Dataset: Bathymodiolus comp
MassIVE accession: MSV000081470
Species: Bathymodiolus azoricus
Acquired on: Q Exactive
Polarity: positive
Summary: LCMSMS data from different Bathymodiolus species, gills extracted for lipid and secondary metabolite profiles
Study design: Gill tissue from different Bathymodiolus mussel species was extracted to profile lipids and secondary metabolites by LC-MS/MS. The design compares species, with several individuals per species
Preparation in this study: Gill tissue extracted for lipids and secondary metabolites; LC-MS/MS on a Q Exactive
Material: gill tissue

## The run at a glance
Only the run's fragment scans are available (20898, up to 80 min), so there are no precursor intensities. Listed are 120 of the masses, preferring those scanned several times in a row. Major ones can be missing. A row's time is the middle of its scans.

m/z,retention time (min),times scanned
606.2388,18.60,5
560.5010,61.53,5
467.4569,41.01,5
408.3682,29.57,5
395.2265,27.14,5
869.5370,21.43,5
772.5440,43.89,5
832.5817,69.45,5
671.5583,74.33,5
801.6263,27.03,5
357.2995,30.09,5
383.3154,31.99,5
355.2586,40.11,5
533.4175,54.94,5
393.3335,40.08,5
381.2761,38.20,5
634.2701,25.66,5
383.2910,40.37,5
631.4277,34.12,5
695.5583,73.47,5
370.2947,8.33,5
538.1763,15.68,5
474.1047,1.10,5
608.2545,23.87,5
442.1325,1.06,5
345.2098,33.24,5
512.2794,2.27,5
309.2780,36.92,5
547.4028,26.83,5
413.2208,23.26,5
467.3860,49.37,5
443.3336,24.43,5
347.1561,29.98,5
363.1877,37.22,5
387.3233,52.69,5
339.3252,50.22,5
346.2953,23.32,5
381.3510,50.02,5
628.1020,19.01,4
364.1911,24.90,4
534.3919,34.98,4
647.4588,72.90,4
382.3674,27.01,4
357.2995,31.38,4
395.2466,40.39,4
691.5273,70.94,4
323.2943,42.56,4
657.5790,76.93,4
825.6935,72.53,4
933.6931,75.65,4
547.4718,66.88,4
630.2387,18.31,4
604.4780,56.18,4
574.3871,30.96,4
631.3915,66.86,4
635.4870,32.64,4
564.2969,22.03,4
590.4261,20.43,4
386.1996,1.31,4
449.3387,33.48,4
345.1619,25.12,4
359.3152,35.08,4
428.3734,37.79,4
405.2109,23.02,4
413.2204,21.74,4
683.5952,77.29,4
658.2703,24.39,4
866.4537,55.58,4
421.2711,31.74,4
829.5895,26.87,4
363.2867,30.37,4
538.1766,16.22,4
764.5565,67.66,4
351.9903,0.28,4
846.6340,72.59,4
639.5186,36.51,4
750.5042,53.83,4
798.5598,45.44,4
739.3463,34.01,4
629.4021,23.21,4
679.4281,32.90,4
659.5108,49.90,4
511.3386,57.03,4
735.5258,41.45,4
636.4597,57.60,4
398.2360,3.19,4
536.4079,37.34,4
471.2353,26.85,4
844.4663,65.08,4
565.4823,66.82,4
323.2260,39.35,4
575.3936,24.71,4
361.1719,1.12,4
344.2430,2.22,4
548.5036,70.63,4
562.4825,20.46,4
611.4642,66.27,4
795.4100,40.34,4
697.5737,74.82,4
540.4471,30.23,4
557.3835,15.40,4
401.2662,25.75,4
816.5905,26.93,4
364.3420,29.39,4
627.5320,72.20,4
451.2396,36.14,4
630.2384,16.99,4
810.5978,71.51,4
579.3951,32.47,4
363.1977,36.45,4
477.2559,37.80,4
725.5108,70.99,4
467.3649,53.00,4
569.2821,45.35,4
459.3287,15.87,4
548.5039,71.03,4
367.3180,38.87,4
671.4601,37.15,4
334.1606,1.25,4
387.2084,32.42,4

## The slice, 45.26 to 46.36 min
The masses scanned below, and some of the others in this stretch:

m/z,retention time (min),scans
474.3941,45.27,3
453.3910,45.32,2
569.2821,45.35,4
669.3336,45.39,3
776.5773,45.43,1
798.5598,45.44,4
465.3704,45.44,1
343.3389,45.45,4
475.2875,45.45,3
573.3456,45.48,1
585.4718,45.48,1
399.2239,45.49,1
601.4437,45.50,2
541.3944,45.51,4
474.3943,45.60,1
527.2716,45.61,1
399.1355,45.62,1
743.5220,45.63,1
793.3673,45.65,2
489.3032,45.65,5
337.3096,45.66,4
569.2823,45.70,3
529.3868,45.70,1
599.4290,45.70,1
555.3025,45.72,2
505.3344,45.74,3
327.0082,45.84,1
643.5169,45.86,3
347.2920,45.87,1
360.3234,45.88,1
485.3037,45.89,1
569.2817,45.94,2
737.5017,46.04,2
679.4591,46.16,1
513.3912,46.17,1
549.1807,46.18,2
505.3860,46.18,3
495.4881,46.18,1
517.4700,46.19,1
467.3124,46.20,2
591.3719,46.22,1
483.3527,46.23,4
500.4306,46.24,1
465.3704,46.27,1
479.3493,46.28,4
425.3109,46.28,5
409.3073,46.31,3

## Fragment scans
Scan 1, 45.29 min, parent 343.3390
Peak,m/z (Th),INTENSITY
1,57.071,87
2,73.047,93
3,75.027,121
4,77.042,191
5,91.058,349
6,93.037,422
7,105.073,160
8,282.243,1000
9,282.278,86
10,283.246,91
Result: By mass alone: 57.071 C4H9+.

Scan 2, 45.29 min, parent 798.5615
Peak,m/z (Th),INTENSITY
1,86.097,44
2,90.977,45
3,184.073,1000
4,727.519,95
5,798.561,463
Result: Likely the lipid PC 36:4;O (C44H80NO9P, [M+H]+). A better scan would help confirm this. Confidence 0.85.

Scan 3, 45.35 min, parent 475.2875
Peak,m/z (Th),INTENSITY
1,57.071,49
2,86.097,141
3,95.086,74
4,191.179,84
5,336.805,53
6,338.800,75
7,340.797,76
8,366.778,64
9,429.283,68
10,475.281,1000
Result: Neutral losses: CH2O2 to 429.283. By mass alone: 95.086 C7H11+, 86.097 C5H12N+, 57.071 C4H9+. Commonly read as 86.097 (leucine or isoleucine immonium), though other structures fit.

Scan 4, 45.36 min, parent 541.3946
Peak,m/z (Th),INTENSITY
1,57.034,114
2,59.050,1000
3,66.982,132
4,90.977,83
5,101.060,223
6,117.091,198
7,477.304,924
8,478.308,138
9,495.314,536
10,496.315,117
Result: Composition C27H57O10+; not identified further. A better scan would help confirm this.

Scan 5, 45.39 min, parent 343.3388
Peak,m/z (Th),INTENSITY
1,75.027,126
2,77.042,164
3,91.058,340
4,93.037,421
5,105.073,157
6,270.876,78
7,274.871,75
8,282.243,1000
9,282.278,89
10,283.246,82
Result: No annotation.

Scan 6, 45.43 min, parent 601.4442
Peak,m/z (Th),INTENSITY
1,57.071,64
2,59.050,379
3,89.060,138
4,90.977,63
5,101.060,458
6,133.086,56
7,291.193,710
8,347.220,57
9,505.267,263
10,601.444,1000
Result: Ion formula probably C35H62NaO6+.

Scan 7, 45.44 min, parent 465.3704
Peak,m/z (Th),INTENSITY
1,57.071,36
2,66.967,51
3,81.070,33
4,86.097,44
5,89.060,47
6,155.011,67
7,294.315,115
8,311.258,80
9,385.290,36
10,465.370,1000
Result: By mass alone: 89.060 C4H9O2+, 86.097 C5H12N+, 81.070 C6H9+, 57.071 C4H9+. Commonly read as 89.060 (polyethylene glycol unit), though other structures fit.

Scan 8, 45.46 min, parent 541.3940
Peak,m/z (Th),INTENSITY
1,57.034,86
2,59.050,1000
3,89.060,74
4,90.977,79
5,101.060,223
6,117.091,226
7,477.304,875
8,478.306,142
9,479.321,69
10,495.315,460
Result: Composition C27H57O10+; not identified further. A better scan would help confirm this.

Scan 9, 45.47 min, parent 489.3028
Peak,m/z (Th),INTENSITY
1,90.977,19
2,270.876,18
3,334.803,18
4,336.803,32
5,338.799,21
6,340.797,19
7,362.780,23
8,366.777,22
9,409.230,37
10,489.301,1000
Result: Unassigned.

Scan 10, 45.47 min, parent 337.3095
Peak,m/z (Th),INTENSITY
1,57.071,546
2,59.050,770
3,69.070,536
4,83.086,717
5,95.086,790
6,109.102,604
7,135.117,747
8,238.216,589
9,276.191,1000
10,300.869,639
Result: Ion C22H41O2+, likely [M+H]+ of C22H40O2; structure open. Confidence 0.94.

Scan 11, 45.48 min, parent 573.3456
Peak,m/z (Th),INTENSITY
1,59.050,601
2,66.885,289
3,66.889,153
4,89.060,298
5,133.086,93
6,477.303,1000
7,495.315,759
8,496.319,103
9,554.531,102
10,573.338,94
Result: By mass alone: 133.086 C6H13O3+, 89.060 C4H9O2+, 59.050 C3H7O+. Commonly read as 89.060 (polyethylene glycol unit), though other structures fit.

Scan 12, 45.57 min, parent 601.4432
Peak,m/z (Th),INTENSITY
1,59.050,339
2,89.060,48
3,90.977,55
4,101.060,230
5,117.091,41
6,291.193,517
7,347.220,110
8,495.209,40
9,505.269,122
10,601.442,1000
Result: Ion formula probably C35H62NaO6+.

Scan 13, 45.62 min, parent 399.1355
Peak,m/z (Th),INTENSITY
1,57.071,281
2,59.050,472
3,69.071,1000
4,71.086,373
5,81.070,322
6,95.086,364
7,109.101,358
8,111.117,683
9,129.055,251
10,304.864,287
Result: By mass alone: 111.117 C8H15+, 95.086 C7H11+, 71.086 C5H11+, 69.071 C5H9+, 59.050 C3H7O+. Formula candidates: C12H23N4O11+ 0.15.

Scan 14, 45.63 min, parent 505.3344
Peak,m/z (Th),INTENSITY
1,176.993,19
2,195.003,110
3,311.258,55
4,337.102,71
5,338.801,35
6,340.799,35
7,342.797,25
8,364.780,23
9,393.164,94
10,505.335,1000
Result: Ion formula probably C24H50NaO9+. This ion alone may not settle the call.

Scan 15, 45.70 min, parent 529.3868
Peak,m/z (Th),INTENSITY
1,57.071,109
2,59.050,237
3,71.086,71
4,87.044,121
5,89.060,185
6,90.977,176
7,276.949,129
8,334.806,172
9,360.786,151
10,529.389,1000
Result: By mass alone: 89.060 C4H9O2+, 87.044 C4H7O2+, 71.086 C5H11+, 59.050 C3H7O+, 57.071 C4H9+. Commonly read as 89.060 (polyethylene glycol unit), though other structures fit.

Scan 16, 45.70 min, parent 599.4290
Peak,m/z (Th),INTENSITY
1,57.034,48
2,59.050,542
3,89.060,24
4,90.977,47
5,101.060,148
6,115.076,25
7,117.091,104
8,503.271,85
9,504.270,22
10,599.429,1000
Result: Likely Daucosterol, CCC(CCC(C)C1CCC2C3CC=C4CC(OC5OC(CO)C(O)C(O)C5O)CCC4(C)C3CCC12C)C(C)C or a close isomer (C35H60O6, [M+Na]+). Confidence 0.71.

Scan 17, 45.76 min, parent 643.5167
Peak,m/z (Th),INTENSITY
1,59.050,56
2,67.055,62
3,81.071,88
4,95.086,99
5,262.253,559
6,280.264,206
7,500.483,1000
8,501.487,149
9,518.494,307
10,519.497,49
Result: [M+H]+ of C36H71N2O5P; a weak lead is CCCCCCCCCC=CCCC=CC(O)C(COP(=O)(O)CCN)NC(=O)CCCCCCCCCCCCCCC or something close to it. Confidence 0.52. Class: Sphingolipids.
Ranked candidates for C36H71N2O5P [M+H]+:
- CCCCCCCCCC=CCCC=CC(O)C(COP(=O)(O)CCN)NC(=O)CCCCCCCCCCCCCCC: 38%
- not listed: 62%

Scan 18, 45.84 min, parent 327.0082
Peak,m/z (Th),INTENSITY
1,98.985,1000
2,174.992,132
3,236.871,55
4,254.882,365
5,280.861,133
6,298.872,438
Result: Ion formula probably C9H19Cl3O4P+. Confidence 0.66. Class: Organic phosphoric acids and derivatives.
Ranked candidates for C9H18Cl3O4P [M+H]+:
- Tris(1-chloro-2-propyl)phosphate, CC(CCl)OP(=O)(OC(C)CCl)OC(C)CCl: 22%
- not listed: 78%

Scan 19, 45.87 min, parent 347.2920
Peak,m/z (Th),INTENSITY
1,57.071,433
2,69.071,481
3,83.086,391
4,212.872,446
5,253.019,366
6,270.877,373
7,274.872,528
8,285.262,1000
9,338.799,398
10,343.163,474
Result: By mass alone: 83.086 C6H11+, 69.071 C5H9+, 57.071 C4H9+.

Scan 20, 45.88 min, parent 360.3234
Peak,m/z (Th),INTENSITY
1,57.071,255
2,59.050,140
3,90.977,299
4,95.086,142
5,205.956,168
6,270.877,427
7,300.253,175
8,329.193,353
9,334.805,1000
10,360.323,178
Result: Composition C22H43NNaO+; not identified further. This ion alone may not settle the call.

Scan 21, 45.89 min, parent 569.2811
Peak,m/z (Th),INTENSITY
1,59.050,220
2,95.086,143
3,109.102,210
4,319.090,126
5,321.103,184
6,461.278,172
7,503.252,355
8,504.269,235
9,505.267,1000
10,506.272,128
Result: Neutral losses: CH2O2 + H2O to 505.267. By mass alone: 109.102 C8H13+, 95.086 C7H11+, 59.050 C3H7O+. Formula candidates: C26H41N4O10+ 0.10.

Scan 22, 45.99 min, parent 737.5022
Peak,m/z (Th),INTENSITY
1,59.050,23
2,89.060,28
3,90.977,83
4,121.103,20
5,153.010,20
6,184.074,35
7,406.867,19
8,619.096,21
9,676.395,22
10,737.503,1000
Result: By mass alone: 89.060 C4H9O2+, 59.050 C3H7O+. Commonly read as 89.060 (polyethylene glycol unit), though other structures fit.

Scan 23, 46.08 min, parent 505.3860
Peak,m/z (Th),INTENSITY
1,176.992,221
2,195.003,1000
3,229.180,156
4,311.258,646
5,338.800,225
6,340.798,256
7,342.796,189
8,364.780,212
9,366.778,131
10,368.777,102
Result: Unknown.

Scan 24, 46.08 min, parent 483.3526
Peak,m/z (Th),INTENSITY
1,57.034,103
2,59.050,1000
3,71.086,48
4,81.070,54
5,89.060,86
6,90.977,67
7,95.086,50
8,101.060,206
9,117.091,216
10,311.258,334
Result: Likely PPG (8), CC(O)COC(C)COC(C)COC(C)COC(C)COC(C)COC(C)COC(C)CO or a close isomer (C24H50O9, [M+H]+). Confidence 0.81. Class: Organooxygen compounds.
Ranked candidates for C24H50O9 [M+H]+:
- PPG (8), CC(O)COC(C)COC(C)COC(C)COC(C)COC(C)COC(C)COC(C)CO: 23%
- CC(O)COC(C)COC(C)COC(C)COCC(C)OCC(C)OCC(C)OCC(C)O: 13%
- not listed: 64%

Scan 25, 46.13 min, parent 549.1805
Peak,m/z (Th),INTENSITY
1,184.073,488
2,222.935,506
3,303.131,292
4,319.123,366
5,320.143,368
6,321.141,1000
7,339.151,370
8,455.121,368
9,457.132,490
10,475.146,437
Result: Unassigned.

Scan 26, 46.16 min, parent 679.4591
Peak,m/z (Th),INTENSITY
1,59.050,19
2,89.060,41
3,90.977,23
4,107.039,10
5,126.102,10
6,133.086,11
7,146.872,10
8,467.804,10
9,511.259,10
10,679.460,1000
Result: Composition C33H68NaO12+; not identified further. This ion alone may not settle the call.

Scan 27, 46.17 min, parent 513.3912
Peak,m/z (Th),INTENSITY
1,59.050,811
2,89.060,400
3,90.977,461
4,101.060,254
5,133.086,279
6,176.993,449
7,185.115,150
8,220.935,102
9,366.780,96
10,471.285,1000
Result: By mass alone: 133.086 C6H13O3+, 101.060 C5H9O2+, 89.060 C4H9O2+, 59.050 C3H7O+. Commonly read as 133.086 (polyethylene glycol unit), 89.060 (polyethylene glycol unit), though other structures fit.

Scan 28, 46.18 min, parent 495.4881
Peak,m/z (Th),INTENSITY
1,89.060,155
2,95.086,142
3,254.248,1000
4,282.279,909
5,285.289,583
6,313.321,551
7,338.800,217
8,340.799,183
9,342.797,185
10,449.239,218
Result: Ion C31H63N2O2+, likely [M+H]+ of C31H62N2O2; structure open. Confidence 0.90. Class: Fatty Acyls.
Ranked candidates for C31H62N2O2 [M+H]+:
- CCCCCCCCCCCCCC(=O)N(C)CCCN(C)C(=O)CCCCCCCCCCC (in silico): 16%
- not listed: 84%

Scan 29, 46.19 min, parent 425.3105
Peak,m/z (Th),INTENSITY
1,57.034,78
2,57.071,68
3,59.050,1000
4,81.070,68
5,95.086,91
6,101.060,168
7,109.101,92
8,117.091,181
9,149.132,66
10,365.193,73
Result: Likely PPG (7), CC(O)COC(C)COC(C)COC(C)COC(C)COC(C)COC(C)CO or a close isomer (C21H44O8, [M+H]+). Confidence 0.85. Class: Organooxygen compounds.
Ranked candidates for C21H44O8 [M+H]+:
- PPG (7), CC(O)COC(C)COC(C)COC(C)COC(C)COC(C)COC(C)CO: 22%
- CC(O)COCC(C)OCC(C)OCC(C)OCC(C)OCC(C)OCC(C)O: 5%
- not listed: 73%

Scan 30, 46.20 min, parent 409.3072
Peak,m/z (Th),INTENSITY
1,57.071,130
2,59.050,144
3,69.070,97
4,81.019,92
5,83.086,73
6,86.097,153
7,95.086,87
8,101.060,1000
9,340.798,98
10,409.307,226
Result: By mass alone: 101.060 C5H9O2+, 86.097 C5H12N+, 69.070 C5H9+, 59.050 C3H7O+, 57.071 C4H9+. Formula candidates: C23H41N2O4+ 0.13.

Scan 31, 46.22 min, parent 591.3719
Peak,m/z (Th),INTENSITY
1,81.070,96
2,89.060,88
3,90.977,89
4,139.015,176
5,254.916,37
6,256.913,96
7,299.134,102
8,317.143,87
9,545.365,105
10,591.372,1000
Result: By mass alone: 89.060 C4H9O2+, 81.070 C6H9+. Commonly read as 89.060 (polyethylene glycol unit), though other structures fit.

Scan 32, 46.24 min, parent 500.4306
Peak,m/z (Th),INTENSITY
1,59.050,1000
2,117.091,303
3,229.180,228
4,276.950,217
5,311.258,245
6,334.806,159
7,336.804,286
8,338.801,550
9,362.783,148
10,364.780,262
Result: [M+NH4]+ of DG 10:0_16:1, C29H54O5 (rule-based lipid annotation).

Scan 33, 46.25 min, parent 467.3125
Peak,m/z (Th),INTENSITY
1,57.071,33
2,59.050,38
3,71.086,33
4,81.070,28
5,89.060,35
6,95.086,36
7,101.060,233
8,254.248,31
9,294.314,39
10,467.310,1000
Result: By mass alone: 101.060 C5H9O2+, 95.086 C7H11+, 89.060 C4H9O2+, 59.050 C3H7O+, 57.071 C4H9+.

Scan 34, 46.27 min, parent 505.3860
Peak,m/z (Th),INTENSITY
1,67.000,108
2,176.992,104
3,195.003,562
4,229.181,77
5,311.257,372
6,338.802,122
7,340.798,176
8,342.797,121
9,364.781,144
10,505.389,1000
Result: Elutes with scan 32, and the two masses fit one molecule, C29H54O5, as [M+NH4]+ there and [M+Na]+ here. That would make the ion C29H54NaO5+.

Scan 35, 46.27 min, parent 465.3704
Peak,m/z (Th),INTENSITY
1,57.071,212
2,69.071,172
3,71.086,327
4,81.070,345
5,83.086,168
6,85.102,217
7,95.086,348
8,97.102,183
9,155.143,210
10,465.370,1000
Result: By mass alone: 95.086 C7H11+, 85.102 C6H13+, 81.070 C6H9+, 71.086 C5H11+, 57.071 C4H9+.

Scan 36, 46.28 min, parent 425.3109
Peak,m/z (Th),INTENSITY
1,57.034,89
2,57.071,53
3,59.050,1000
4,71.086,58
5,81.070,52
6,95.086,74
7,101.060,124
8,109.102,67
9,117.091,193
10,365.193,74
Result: Likely PPG (7), CC(O)COC(C)COC(C)COC(C)COC(C)COC(C)COC(C)CO or a close isomer (C21H44O8, [M+H]+). Confidence 0.88.
Ranked candidates for C21H44O8 [M+H]+:
- PPG (7), CC(O)COC(C)COC(C)COC(C)COC(C)COC(C)COC(C)CO: 26%
- CC(O)COCC(C)OCC(C)OCC(C)OCC(C)OCC(C)OCC(C)O: 6%
- not listed: 68%

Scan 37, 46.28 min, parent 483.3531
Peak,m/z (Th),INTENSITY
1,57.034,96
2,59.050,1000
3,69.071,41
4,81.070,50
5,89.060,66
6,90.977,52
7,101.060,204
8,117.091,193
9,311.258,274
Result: Likely PPG (8), CC(O)COC(C)COC(C)COC(C)COC(C)COC(C)COC(C)COC(C)CO or a close isomer (C24H50O9, [M+H]+). Confidence 0.81. Class: Organooxygen compounds.
Ranked candidates for C24H50O9 [M+H]+:
- PPG (8), CC(O)COC(C)COC(C)COC(C)COC(C)COC(C)COC(C)COC(C)CO: 23%
- CC(O)COC(C)COC(C)COC(C)COCC(C)OCC(C)OCC(C)OCC(C)O: 13%
- not listed: 64%

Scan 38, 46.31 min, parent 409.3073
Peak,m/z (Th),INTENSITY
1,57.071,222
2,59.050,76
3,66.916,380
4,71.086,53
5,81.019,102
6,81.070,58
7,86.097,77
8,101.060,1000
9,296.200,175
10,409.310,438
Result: By mass alone: 101.060 C5H9O2+, 86.097 C5H12N+, 81.070 C6H9+, 59.050 C3H7O+, 57.071 C4H9+.

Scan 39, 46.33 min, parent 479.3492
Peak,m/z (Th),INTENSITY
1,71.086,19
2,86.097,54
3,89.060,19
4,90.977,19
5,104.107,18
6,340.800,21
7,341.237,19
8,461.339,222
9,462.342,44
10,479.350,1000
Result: Neutral losses: H2O to 461.339. By mass alone: 104.107 C5H14NO+, 89.060 C4H9O2+, 86.097 C5H12N+, 71.086 C5H11+. Formula candidates: C27H47N2O5+ 0.29.

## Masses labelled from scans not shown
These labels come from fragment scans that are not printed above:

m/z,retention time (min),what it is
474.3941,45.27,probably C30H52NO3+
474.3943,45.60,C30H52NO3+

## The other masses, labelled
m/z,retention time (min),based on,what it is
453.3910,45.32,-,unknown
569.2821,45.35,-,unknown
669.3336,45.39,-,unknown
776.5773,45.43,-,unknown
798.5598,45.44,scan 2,"likely PC 36:4;O, C44H80NO9P [M+H]+"
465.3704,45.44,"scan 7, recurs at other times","unknown (perhaps background, or a peak's tail)"
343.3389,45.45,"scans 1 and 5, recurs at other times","unknown (perhaps background, or a peak's tail)"
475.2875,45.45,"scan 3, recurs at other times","unknown (perhaps background, or a peak's tail)"
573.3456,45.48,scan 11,unknown
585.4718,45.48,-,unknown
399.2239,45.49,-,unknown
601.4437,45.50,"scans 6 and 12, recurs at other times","tentatively C35H62NaO6+ (perhaps background, or a peak's tail)"
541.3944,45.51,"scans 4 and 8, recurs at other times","probably C27H57O10+ (perhaps background, or a peak's tail)"
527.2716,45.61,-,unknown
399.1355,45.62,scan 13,unknown
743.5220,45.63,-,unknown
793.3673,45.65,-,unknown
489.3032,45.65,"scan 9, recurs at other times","unknown (perhaps background, or a peak's tail)"
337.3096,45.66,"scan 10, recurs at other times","probably C22H40O2 [M+H]+ (perhaps background, or a peak's tail)"
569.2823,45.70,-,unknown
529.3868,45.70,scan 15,unknown
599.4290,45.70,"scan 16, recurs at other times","likely Daucosterol or an isomer, C35H60O6 [M+Na]+ (perhaps background, or a peak's tail)"
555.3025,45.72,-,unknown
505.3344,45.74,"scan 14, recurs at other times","tentatively C24H50NaO9+ (perhaps background, or a peak's tail)"
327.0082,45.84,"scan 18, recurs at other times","tentatively C9H19Cl3O4P+ (perhaps background, or a peak's tail)"
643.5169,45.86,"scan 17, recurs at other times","tentatively CCCCCCCCCC=CCCC=CC(O)C(COP(=O)(O)CCN)NC(=O)CCCCCCCCCCCCCCC or an isomer, C36H71N2O5P [M+H]+ (perhaps background, or a peak's tail)"
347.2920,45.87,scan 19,unknown
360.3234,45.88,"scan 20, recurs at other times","probably C22H43NNaO+ (perhaps background, or a peak's tail)"
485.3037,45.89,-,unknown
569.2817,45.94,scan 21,unknown
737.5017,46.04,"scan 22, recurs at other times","unknown (perhaps background, or a peak's tail)"
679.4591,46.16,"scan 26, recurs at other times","probably C33H68NaO12+ (perhaps background, or a peak's tail)"
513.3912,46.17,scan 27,unknown
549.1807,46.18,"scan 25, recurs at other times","unknown (perhaps background, or a peak's tail)"
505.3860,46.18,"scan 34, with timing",probably [M+Na]+ of the molecule that gives 500.4306 (DG 10:0_16:1)
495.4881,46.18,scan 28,probably C31H62N2O2 [M+H]+
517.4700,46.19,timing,probably [M+Na]+ of the molecule that gives 495.4881 (C31H62N2O2)
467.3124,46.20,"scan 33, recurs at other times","unknown (perhaps background, or a peak's tail)"
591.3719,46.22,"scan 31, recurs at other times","unknown (perhaps background, or a peak's tail)"
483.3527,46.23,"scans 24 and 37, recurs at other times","likely PPG (8) or an isomer, C24H50O9 [M+H]+, usually a lab contaminant (perhaps background, or a peak's tail)"
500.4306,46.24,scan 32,"DG 10:0_16:1, C29H54O5 [M+NH4]+"
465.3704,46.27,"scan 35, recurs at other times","unknown (perhaps background, or a peak's tail)"
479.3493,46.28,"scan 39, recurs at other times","unknown (perhaps background, or a peak's tail)"
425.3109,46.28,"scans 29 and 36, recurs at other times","likely PPG (7) or an isomer, C21H44O8 [M+H]+, usually a lab contaminant (perhaps background, or a peak's tail)"
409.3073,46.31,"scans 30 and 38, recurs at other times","unknown (perhaps background, or a peak's tail)"

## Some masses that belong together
- At 46.18 min, 2 masses probably come from one molecule, C31H62N2O2: 495.4881 [M+H]+ and 517.4700 [M+Na]+.
- At 46.24 min, 2 masses probably come from one molecule, DG 10:0_16:1 (C29H54O5): 500.4306 [M+NH4]+ and 505.3860 [M+Na]+.